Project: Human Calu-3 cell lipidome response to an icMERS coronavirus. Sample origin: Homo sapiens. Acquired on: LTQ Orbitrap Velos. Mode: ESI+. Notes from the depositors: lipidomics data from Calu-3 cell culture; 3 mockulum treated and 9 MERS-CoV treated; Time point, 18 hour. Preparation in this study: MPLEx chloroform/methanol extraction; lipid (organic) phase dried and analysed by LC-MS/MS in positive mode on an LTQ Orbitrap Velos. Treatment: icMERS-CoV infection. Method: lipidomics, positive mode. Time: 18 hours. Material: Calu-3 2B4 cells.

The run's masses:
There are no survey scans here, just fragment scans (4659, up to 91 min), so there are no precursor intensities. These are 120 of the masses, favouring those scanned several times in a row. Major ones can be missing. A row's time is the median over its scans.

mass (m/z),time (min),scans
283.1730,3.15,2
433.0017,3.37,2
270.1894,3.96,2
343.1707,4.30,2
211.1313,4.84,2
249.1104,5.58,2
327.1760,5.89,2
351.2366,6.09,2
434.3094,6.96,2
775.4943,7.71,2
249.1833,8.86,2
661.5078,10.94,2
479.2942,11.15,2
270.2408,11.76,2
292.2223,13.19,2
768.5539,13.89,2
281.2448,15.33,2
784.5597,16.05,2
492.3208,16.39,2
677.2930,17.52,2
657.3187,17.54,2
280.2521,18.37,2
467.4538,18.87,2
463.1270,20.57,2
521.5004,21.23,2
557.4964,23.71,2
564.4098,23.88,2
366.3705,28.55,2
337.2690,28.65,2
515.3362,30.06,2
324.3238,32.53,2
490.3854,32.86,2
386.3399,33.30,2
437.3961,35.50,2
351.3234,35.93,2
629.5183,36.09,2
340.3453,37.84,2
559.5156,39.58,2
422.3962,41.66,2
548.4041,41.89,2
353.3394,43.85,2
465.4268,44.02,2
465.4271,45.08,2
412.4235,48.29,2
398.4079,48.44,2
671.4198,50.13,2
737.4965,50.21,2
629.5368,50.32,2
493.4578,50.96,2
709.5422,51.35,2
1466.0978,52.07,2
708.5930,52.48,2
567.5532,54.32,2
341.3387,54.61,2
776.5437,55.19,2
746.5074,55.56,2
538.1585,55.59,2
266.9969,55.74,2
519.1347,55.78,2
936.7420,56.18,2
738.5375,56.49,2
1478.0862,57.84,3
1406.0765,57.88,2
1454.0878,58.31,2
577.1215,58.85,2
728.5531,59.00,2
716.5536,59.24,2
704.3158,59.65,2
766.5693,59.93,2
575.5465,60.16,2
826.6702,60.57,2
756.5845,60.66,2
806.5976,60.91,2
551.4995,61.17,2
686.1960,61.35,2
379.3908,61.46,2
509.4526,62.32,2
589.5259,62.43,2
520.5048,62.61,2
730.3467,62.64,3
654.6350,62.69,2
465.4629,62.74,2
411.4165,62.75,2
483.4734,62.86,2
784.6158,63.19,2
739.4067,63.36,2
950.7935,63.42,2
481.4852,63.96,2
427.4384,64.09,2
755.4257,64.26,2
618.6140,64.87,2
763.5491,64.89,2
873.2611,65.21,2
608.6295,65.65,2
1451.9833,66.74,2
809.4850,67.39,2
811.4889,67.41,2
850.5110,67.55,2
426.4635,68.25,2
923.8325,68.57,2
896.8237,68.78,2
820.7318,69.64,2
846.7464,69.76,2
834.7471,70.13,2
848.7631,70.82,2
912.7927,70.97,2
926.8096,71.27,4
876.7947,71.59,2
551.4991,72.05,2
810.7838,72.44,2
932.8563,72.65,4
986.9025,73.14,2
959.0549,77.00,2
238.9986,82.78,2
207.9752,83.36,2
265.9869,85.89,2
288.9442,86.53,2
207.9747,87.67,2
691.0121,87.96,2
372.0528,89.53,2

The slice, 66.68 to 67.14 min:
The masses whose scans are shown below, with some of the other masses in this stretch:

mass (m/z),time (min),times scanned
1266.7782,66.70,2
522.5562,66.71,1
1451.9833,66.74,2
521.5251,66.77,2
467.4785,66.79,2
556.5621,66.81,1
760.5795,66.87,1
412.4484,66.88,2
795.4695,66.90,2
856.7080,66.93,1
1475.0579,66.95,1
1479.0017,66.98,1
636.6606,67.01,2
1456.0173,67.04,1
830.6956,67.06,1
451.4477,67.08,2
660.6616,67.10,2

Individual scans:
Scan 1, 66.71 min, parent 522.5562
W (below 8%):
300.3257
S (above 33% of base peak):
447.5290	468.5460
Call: Reads as inorganic or metal-containing ion. A better scan would help confirm this. Estimated probability 0.73.

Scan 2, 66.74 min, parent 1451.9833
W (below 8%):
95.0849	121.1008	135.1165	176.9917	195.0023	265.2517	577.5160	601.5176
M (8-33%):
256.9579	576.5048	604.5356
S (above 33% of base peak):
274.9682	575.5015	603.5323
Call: Ion C79H146NaO17P2+, likely [M+Na]+ of C79H146O17P2; structure open. Estimated probability 0.78.
Peak formulas, by exact mass: m/z 95.0849 C7H11+ | m/z 176.9917 C3H7NaO5P+ | m/z 256.9579 C3H8NaO8P2+ | m/z 265.2517 C18H33O+ | m/z 274.9682 C3H10NaO9P2+

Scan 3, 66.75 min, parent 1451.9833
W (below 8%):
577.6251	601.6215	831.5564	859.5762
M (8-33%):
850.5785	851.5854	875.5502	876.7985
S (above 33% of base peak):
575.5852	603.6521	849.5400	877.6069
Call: Ion formula probably C79H146NaO17P2+. A better scan would help confirm this. Much of the strong signal is not assigned to this ion.

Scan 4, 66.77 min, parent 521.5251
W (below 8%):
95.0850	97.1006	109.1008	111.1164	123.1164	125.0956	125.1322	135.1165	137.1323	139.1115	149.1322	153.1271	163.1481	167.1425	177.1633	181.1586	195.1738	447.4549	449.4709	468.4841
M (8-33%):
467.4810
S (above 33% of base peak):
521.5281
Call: Reads as inorganic or metal-containing ion. A better scan would help confirm this. Estimated probability 0.78.

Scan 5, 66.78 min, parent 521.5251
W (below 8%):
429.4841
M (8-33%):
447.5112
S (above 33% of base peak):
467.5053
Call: Reads as inorganic or metal-containing ion. A better scan would help confirm this. Estimated probability 0.78.

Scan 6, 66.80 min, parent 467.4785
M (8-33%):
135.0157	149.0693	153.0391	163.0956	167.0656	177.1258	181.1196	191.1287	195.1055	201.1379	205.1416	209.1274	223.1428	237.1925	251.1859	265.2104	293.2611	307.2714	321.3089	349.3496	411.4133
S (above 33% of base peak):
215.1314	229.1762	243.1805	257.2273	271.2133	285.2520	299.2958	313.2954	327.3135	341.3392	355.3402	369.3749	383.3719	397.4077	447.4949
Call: Ion formula probably C31H63O2+. A better scan would help confirm this. Much of the strong signal is not assigned to this ion.

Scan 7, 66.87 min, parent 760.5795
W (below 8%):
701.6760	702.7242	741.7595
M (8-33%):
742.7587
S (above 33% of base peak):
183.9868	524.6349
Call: Ion formula C42H83NO8P+; adduct and structure open.

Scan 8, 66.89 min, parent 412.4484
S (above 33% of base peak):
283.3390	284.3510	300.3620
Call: Ion formula probably C27H58NO+. A better scan would help confirm this.

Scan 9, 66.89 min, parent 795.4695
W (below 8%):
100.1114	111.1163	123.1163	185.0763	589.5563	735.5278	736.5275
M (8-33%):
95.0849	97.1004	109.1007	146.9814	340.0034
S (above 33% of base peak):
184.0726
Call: Fragments with one fitting formula: 123.1163 C9H15+, 111.1163 C8H15+, 109.1007 C8H13+, 100.1114 C6H14N+, 97.1004 C7H13+, 95.0849 C7H11+.

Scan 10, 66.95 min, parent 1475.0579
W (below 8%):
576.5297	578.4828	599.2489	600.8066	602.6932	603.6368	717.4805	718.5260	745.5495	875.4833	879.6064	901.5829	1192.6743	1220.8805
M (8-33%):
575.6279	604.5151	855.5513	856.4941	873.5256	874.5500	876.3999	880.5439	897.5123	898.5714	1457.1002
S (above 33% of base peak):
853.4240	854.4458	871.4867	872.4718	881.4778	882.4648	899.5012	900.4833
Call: Ion formula probably C81H154NO17P2+. Much of the strong signal is not assigned to this ion.

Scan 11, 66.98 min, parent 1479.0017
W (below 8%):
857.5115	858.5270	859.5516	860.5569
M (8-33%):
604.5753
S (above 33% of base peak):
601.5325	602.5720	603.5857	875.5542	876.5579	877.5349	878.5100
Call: Ion formula probably C81H148NaO17P2+. The selected precursor is its M+1 isotope peak.

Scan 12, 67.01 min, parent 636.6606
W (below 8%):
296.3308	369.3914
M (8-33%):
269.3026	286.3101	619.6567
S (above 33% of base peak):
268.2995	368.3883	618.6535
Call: Tentatively N-[(2S,3R)-3-hydroxyoctadecan-2-yl]tetracosanamide, CCCCCCCCCCCCCCCCCCCCCCCC(=O)NC(C)C(O)CCCCCCCCCCCCCCC or a related isomer (C42H85NO2, [M+H]+). Estimated probability 0.51.
Peak formulas, by exact mass: m/z 268.2995 C18H38N+ | m/z 286.3101 C18H40NO+ | m/z 296.3308 C20H42N+ | m/z 368.3883 C24H50NO+ | m/z 618.6535 C42H84NO+ loss of H2O

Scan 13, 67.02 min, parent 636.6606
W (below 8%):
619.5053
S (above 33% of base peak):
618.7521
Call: Ion formula probably C42H86NO2+. Much of the strong signal is not assigned to this ion.

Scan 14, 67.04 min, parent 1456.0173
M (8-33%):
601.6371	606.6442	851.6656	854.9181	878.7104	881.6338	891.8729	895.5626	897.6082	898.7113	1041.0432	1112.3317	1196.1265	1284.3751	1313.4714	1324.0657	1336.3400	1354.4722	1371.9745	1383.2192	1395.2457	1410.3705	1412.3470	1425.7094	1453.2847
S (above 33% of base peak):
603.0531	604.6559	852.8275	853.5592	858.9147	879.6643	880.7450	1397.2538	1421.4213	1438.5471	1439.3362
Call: Ion formula probably C81H149O17P2+. Another ion of the same compound would help confirm this. Much of the strong signal is not assigned to this ion.

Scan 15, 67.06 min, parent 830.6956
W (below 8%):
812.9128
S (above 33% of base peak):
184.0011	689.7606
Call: Ion formula probably C48H97NO7P+. A better scan would help confirm this.

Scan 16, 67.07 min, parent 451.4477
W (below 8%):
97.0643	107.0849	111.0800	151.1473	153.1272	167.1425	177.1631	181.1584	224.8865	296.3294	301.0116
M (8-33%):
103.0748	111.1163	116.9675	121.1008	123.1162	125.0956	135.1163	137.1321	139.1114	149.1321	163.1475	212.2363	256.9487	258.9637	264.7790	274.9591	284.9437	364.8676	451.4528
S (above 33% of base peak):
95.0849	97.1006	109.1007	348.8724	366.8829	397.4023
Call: Ion formula probably C30H59O2+. A better scan would help confirm this.

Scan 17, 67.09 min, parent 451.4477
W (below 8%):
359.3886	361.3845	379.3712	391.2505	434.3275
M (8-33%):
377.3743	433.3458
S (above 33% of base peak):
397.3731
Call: Ion formula probably C30H59O2+. A better scan would help confirm this. Much of the strong signal is not assigned to this ion.

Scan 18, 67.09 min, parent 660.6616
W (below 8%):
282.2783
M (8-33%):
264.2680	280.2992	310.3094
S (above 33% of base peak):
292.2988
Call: Ion formula C44H86NO2+; adduct and structure open. Estimated probability 1.00.
Peak formulas, by exact mass: m/z 264.2680 C18H34N+ | m/z 280.2992 C19H38N+ | m/z 292.2988 C20H38N+ | m/z 310.3094 C20H40NO+

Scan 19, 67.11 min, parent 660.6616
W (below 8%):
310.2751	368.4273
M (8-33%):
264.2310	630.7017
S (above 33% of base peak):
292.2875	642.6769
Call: Ion formula C44H86NO2+; adduct and structure open. A better scan would help confirm this.

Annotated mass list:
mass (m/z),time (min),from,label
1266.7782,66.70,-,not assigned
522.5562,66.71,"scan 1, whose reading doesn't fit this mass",not assigned
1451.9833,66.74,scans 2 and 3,probably C79H146O17P2 [M+Na]+
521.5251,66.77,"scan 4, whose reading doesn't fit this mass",not assigned
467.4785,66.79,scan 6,tentatively C31H63O2+ (the spectrum may be mixed)
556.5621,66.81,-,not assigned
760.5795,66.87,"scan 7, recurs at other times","probably C42H83NO8P+ (perhaps background, or a peak's tail)"
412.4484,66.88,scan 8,tentatively C27H58NO+
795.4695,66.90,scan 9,not assigned
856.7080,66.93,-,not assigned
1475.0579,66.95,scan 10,tentatively C81H154NO17P2+ (the spectrum may be mixed)
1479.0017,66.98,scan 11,perhaps an isotope peak of C81H148NaO17P2+
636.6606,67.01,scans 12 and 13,"tentatively N-[(2S,3R)-3-hydroxyoctadecan-2-yl]tetracosanamide or an isomer, C42H85NO2 [M+H]+"
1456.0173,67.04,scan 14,tentatively C81H149O17P2+ (the spectrum may be mixed)
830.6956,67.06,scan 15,tentatively C48H97NO7P+
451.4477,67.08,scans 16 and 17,tentatively C30H59O2+
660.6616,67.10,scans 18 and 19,C44H86NO2+